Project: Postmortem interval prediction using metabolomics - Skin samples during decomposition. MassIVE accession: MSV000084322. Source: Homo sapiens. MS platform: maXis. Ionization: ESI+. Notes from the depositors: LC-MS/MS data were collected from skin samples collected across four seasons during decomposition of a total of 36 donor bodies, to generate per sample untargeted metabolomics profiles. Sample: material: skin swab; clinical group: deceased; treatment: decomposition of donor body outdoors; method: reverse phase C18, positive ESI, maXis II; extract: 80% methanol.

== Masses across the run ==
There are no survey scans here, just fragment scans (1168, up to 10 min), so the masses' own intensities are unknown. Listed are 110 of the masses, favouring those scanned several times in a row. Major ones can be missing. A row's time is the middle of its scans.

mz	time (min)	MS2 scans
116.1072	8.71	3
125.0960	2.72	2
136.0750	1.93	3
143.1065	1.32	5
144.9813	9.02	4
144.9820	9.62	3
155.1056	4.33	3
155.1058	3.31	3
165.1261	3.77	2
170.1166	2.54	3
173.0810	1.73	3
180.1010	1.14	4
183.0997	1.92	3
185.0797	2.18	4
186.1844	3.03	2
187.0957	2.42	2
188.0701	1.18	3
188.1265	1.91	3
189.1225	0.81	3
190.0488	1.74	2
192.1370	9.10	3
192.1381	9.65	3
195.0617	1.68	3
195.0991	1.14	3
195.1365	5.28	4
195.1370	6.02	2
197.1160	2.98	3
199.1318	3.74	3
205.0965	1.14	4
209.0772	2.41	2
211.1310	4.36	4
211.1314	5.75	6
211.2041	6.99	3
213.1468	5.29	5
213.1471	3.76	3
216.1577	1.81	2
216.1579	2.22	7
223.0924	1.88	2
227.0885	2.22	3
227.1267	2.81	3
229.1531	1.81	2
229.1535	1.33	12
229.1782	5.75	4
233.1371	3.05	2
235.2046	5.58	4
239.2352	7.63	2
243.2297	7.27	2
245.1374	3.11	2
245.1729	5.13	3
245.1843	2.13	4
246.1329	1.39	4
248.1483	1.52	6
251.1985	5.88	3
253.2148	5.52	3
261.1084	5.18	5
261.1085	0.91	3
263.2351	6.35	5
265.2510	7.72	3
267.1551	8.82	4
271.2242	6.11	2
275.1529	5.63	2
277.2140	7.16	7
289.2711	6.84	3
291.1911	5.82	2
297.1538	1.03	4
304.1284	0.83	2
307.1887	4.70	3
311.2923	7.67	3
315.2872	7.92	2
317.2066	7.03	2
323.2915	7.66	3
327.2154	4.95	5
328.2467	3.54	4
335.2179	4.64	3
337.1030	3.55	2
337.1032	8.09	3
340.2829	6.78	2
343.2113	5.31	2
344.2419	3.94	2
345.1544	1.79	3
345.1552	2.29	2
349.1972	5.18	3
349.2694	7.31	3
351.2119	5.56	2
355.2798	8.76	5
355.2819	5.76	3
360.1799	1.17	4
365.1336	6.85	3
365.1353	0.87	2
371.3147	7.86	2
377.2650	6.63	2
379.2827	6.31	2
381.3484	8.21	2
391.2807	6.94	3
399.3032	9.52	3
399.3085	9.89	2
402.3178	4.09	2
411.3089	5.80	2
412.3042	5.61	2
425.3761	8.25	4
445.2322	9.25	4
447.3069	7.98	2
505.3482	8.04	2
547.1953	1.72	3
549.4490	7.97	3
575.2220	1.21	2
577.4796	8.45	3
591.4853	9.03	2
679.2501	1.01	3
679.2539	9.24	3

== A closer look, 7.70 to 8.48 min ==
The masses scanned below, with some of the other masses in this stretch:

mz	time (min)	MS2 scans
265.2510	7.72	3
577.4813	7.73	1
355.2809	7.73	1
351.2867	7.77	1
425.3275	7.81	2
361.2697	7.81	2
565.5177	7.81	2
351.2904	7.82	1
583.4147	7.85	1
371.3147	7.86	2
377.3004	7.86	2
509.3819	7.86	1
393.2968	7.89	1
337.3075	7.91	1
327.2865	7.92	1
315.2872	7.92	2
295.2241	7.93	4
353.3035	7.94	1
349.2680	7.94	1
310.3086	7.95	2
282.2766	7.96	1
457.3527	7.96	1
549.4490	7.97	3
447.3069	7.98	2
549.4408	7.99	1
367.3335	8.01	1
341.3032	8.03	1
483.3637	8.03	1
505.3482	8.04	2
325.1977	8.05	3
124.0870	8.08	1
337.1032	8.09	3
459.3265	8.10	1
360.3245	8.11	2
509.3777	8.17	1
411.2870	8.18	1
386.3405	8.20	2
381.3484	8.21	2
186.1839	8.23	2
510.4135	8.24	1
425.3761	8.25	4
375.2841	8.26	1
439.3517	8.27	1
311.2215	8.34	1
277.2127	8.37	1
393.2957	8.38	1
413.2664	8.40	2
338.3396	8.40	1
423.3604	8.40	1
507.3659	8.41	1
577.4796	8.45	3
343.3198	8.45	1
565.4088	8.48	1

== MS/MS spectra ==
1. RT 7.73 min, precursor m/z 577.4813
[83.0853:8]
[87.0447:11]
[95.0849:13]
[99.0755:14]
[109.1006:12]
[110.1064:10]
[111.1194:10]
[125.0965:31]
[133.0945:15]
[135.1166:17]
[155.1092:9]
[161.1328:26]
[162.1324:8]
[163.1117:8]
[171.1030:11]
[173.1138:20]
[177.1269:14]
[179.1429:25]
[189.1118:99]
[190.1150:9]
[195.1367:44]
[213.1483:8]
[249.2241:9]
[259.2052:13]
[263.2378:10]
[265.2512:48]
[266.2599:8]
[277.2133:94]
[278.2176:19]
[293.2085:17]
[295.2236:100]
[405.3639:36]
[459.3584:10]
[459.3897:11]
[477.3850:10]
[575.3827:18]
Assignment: Composition C36H65O5+; not identified further.
Fragment ions:
  83.0853: C6H11+
  87.0447: C4H7O2+
  95.0849: C7H11+
  109.1006: C8H13+
  125.0965: C8H13O+
  135.1166: C10H15+
  161.1328: C12H17+
  163.1117: C11H15O+
  171.1030: C9H15O3+
  177.1269: C12H17O+
  179.1429: C12H19O+
  189.1118: C9H17O4+
  195.1367: C12H19O2+
  213.1483: C12H21O3+
  249.2241: C17H29O+
  259.2052: C18H27O+
  263.2378: C18H31O+
  265.2512: C18H33O+
  277.2133: C18H29O2+
  293.2085: C18H29O3+
  295.2236: C18H31O3+

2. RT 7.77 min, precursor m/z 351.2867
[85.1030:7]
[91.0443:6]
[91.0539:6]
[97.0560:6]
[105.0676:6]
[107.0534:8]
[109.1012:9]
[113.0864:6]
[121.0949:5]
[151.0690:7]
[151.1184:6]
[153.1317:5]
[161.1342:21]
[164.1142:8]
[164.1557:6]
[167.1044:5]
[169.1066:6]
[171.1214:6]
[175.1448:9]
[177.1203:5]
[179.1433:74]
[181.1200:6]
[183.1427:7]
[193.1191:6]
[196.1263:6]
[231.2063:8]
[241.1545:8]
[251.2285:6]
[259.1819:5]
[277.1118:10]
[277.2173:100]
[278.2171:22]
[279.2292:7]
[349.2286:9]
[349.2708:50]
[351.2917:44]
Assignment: Ion formula probably C22H39O3+. This scan alone may not settle the call.
Fragment ions:
  85.1030: C6H13+
  91.0539: C7H7+
  109.1012: C8H13+
  161.1342: C12H17+
  179.1433: C12H19O+
  277.2173: C18H29O2+ loss of C4H10O
  279.2292: C18H31O2+ loss of C4H8O
  351.2917: C22H39O3+ precursor

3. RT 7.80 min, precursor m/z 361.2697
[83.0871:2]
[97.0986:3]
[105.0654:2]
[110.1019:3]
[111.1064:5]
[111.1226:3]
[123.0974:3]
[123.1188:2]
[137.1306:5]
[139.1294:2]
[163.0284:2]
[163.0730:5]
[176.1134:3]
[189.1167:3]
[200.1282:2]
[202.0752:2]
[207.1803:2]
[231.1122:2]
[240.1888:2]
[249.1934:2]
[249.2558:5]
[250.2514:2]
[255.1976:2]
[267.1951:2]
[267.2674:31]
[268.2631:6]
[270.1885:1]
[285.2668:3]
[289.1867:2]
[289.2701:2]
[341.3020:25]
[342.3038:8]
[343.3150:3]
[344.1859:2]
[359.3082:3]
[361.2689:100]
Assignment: Ion formula probably C21H38NaO3+. Another ion of the same compound would help confirm this.

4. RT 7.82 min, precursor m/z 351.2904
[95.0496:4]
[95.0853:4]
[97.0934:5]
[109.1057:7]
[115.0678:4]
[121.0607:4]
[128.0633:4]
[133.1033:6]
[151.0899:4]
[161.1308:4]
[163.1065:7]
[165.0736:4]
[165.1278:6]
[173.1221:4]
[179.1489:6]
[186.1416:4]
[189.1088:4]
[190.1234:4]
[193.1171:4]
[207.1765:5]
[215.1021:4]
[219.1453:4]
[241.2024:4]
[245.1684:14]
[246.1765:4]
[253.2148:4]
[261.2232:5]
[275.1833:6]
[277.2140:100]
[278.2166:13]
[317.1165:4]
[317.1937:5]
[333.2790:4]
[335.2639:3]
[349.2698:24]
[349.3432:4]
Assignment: Ion formula probably C22H39O3+.
Fragment ions:
  165.1278: C11H17O+
  207.1765: C14H23O+
  253.2148: C16H29O2+ loss of C6H10O
  261.2232: C18H29O+ loss of C4H10O2
  277.2140: C18H29O2+ loss of C4H10O
  333.2790: C22H37O2+ loss of H2O

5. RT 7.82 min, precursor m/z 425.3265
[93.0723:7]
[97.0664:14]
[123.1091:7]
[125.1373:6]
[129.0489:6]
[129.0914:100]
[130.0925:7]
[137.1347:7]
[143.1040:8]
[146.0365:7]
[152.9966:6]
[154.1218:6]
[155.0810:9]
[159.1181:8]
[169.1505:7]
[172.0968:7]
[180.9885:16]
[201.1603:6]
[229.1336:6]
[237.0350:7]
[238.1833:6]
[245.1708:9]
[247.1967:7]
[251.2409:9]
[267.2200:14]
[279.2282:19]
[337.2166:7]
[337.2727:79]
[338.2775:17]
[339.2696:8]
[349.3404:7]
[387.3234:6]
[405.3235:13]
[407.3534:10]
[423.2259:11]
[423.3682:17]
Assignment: Mass differences fit HF to 405.3235. Small ions: 97.0664 C6H9O+. Formula: undetermined. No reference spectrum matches.

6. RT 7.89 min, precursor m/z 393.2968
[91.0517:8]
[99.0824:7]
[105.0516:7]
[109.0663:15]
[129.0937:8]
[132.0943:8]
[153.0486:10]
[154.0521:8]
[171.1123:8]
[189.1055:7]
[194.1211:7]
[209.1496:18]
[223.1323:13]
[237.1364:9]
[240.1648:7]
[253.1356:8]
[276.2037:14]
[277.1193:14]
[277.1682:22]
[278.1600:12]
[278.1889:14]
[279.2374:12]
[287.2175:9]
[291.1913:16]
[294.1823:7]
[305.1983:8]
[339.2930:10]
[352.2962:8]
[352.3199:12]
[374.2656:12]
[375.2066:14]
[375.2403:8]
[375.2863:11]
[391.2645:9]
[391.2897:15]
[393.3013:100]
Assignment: Ion formula probably C24H41O4+. This scan alone may not settle the call.

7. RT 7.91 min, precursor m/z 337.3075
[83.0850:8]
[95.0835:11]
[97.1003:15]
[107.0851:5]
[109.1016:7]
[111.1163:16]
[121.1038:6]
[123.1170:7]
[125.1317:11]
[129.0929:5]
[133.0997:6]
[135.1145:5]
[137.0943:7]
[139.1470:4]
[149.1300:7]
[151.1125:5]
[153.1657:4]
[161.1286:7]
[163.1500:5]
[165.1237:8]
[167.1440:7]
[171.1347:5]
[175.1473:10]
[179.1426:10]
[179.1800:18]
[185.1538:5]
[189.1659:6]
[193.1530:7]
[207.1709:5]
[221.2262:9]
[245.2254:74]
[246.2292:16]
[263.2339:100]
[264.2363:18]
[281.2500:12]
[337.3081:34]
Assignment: Composition C22H41O2+; not identified further. Much of the strong signal is not assigned to this ion.

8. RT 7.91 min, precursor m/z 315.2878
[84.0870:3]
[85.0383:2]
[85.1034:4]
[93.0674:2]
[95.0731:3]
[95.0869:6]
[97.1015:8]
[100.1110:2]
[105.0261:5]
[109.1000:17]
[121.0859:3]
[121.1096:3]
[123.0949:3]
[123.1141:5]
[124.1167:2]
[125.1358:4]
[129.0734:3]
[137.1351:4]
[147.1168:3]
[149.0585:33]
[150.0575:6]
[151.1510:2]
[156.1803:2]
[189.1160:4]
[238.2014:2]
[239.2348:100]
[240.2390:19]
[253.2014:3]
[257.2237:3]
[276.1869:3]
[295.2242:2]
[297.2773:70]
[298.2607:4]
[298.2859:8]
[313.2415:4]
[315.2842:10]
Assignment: Likely formula C19H38O3 ([M+H]+, ion C19H39O3+). Class: Fatty Acyls.
Fragment ions:
  95.0869: C7H11+
  97.1015: C7H13+
  109.1000: C8H13+
  239.2348: C16H31O+ loss of C3H8O2
  297.2773: C19H37O2+ loss of H2O
Possible structures for C19H38O3 [M+H]+ (probability):
  18% 3-hydroxypropyl hexadecanoate, CCCCCCCCCCCCCCCC(=O)OCCCO
  5% 2-hydroxypropyl hexadecanoate, CCCCCCCCCCCCCCCC(=O)OCC(C)O
  77% none of these

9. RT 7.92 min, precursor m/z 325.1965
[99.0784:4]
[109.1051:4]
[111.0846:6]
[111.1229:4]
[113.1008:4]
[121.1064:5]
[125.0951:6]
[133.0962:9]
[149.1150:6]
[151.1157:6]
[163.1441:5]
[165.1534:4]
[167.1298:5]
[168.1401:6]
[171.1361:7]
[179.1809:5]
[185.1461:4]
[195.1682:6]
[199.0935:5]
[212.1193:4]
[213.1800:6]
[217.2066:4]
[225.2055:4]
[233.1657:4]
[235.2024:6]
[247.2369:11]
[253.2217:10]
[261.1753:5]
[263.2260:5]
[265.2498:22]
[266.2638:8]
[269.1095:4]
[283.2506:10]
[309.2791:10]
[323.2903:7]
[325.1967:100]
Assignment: Mass differences fit C6H10O5 to 163.1441. Small ions: 168.1401 C10H18NO+. Formula: undetermined. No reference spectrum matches.

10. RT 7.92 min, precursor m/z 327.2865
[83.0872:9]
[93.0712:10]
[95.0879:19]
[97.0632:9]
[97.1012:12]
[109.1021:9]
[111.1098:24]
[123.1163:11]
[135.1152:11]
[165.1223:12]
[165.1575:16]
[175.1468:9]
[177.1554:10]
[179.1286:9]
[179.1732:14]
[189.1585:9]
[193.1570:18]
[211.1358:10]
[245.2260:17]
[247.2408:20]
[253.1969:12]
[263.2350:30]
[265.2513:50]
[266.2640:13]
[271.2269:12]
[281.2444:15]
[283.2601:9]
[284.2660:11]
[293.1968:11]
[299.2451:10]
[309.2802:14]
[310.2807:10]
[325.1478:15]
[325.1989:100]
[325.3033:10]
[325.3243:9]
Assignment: Ion formula probably C20H39O3+. The call may need more than this one scan. Much of the strong signal is not assigned to this ion.

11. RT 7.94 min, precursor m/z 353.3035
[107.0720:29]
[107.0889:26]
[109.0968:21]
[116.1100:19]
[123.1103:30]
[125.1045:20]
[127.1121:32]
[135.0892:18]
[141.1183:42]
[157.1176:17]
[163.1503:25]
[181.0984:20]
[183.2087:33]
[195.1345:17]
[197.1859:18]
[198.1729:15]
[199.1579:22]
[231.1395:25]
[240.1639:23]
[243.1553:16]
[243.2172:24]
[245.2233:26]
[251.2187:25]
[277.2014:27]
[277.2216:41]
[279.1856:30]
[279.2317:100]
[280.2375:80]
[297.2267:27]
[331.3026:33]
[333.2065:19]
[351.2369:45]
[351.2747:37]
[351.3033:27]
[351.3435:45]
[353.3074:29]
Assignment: Ion formula probably C22H41O3+. This scan alone may not settle the call. Much of the strong signal is not assigned to this ion.

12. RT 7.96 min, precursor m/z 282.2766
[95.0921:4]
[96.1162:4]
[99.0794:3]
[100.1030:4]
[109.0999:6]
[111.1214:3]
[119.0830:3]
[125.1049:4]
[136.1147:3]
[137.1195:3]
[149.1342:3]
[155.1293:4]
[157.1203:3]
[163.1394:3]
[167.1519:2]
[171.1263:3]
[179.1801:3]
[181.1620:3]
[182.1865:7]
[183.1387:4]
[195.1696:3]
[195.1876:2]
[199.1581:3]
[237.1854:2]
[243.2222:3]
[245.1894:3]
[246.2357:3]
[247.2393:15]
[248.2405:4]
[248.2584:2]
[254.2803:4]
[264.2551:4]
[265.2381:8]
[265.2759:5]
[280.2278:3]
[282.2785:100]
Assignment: Ion formula probably C18H36NO+. This scan alone may not settle the call.

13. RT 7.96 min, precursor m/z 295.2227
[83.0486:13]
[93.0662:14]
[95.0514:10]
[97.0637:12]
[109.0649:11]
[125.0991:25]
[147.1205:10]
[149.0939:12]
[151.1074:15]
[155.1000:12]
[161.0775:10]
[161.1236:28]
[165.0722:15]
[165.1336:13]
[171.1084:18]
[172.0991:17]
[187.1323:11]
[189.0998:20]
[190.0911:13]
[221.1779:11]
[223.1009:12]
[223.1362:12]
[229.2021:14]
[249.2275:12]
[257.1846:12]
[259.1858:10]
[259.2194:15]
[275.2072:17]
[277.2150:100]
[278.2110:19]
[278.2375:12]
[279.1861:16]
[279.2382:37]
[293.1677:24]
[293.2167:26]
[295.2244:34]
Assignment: Ion formula probably C18H31O3+. This scan alone may not settle the call. Much of the strong signal is not assigned to this ion.

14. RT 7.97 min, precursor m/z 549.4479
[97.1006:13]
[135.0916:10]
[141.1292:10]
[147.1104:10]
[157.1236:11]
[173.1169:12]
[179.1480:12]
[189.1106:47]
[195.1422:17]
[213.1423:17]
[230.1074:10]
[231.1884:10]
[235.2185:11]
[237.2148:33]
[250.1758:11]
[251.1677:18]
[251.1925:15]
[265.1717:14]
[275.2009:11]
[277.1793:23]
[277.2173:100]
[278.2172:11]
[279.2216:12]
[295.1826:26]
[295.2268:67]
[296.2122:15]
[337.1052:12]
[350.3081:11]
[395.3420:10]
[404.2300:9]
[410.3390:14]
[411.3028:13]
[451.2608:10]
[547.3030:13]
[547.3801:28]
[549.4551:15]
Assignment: Small ions: 141.1292 C9H17O+, 97.1006 C7H13+. Formula: undetermined. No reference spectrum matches.

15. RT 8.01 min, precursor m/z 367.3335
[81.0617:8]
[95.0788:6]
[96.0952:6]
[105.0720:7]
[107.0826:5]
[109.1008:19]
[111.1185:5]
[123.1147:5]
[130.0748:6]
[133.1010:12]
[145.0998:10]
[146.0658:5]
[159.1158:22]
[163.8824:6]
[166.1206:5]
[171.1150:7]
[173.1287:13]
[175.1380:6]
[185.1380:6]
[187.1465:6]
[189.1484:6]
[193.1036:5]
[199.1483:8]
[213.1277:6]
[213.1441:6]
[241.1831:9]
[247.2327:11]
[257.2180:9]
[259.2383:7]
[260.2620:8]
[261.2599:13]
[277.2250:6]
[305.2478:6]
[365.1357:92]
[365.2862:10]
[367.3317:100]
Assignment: Ion formula probably C27H43+. This scan alone may not settle the call.

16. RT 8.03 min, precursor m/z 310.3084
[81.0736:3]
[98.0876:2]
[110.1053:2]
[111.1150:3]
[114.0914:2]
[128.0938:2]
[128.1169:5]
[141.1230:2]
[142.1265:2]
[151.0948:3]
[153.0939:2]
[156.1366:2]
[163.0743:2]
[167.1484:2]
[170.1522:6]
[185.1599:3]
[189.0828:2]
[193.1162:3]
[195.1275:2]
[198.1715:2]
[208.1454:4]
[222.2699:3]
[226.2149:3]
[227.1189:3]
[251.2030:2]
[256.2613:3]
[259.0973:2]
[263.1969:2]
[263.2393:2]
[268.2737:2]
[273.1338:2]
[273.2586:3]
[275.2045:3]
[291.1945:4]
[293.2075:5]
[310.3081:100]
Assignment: Ion formula probably C20H40NO+. This scan alone may not settle the call.

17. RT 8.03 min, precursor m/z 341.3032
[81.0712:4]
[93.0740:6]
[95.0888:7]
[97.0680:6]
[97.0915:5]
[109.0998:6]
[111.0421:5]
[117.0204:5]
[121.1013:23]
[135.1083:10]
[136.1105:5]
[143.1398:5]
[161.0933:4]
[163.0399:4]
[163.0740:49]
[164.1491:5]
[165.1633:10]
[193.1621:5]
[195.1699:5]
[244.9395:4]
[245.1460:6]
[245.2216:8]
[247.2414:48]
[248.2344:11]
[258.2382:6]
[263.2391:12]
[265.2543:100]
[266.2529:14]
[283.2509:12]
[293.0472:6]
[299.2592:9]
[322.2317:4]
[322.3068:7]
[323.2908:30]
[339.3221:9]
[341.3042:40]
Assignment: A weak lead: FA 18:1 ester of propylene glycol, C21H40O3, [M+H]+.
Fragment ions:
  81.0712: C6H9+
  109.0998: C8H13+
  121.1013: C9H13+
  165.1633: C12H21+
  247.2414: C18H31+
  263.2391: C18H31O+
  265.2543: C18H33O+ loss of C3H8O2
  299.2592: C18H35O3+ loss of C3H6
  341.3042: C21H41O3+ precursor

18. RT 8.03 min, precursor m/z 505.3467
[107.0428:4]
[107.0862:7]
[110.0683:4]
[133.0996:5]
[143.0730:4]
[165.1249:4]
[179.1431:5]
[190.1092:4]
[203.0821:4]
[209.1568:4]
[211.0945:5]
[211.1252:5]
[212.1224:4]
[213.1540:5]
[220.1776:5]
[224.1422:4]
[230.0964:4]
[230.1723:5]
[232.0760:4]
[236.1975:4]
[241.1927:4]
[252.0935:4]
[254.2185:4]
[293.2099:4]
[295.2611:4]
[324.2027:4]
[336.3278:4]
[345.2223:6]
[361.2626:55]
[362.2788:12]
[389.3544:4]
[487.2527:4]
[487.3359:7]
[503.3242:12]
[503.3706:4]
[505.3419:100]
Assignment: Mass differences fit H2O to 487.3359. Small ions: 107.0862 C8H11+. Formula: undetermined. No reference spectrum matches.

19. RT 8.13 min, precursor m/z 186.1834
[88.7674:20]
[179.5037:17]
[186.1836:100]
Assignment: Ion formula probably C11H24NO+. This scan alone may not settle the call.

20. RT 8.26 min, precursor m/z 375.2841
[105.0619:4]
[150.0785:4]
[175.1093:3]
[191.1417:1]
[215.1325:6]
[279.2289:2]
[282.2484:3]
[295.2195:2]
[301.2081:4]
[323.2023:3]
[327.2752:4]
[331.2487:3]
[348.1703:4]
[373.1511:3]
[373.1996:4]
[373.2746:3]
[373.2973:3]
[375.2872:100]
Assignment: Ion formula probably C22H40NaO3+. Another ion of the same compound would help confirm this.

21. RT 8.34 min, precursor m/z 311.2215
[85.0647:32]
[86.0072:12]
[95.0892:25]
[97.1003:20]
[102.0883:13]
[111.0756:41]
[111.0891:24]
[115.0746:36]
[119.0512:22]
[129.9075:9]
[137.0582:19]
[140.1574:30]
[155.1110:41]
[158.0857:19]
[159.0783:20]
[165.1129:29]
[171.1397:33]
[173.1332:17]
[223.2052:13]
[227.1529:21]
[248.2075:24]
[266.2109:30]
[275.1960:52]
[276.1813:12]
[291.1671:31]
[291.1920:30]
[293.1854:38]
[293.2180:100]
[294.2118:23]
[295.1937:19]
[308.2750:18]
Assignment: Small ions: 171.1397 C10H19O2+, 97.1003 C7H13+. Formula: undetermined. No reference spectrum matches.

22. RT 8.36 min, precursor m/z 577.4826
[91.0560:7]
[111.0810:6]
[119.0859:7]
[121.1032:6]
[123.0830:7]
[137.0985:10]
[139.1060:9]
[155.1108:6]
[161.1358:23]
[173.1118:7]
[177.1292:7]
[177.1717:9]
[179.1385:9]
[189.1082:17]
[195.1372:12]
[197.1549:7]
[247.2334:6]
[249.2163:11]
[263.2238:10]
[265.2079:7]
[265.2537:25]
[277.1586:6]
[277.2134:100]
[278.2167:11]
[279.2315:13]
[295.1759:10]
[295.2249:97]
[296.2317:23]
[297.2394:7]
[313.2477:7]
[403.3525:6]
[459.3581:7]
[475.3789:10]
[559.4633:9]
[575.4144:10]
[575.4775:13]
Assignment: Composition C36H65O5+; not identified further.
Fragment ions:
  91.0560: C7H7+
  111.0810: C7H11O+
  119.0859: C9H11+
  177.1292: C12H17O+
  195.1372: C12H19O2+
  197.1549: C12H21O2+
  263.2238: C14H31O4+
  265.2537: C18H33O+
  277.2134: C18H29O2+
  279.2315: C18H31O2+
  295.2249: C18H31O3+
  297.2394: C18H33O3+
  475.3789: C30H51O4+

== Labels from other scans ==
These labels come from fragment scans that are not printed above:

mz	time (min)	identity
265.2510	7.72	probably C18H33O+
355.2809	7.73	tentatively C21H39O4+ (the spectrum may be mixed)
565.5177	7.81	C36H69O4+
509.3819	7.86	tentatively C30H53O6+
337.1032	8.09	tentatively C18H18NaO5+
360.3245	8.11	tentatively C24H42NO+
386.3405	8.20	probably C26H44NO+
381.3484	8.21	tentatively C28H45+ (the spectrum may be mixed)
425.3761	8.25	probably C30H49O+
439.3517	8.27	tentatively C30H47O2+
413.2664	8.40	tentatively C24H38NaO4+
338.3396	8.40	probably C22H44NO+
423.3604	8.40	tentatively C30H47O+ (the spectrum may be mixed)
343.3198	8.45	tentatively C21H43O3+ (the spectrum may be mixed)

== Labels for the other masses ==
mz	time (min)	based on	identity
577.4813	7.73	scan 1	C36H65O5+
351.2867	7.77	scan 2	tentatively C22H39O3+
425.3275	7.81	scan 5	not assigned
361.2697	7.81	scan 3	tentatively C21H38NaO3+
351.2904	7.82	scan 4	tentatively C22H39O3+
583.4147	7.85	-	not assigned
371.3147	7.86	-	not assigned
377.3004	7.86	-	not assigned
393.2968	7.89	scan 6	tentatively C24H41O4+
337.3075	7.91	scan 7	probably C22H41O2+ (the spectrum may be mixed)
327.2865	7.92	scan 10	tentatively C20H39O3+ (the spectrum may be mixed)
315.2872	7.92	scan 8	probably C19H38O3 [M+H]+
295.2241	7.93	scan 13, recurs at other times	tentatively C18H31O3+ (the spectrum may be mixed) (perhaps background, or a peak's tail)
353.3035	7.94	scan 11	tentatively C22H41O3+ (the spectrum may be mixed)
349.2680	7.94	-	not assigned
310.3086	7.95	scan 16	tentatively C20H40NO+
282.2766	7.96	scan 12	tentatively C18H36NO+
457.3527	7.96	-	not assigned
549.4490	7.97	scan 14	not assigned
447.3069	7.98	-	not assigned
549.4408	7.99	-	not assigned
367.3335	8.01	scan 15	tentatively C27H43+
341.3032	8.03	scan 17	tentatively FA 18:1 ester of propylene glycol, C21H40O3 [M+H]+
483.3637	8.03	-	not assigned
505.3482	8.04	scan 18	not assigned
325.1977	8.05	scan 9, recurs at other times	not assigned (perhaps background, or a peak's tail)
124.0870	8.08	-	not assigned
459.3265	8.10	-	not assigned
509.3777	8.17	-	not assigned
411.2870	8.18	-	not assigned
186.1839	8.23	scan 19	tentatively C11H24NO+
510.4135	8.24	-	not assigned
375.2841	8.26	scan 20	tentatively C22H40NaO3+
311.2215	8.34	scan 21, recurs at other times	not assigned (perhaps background, or a peak's tail)
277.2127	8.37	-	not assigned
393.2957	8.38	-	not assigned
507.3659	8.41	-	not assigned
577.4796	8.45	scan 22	C36H65O5+
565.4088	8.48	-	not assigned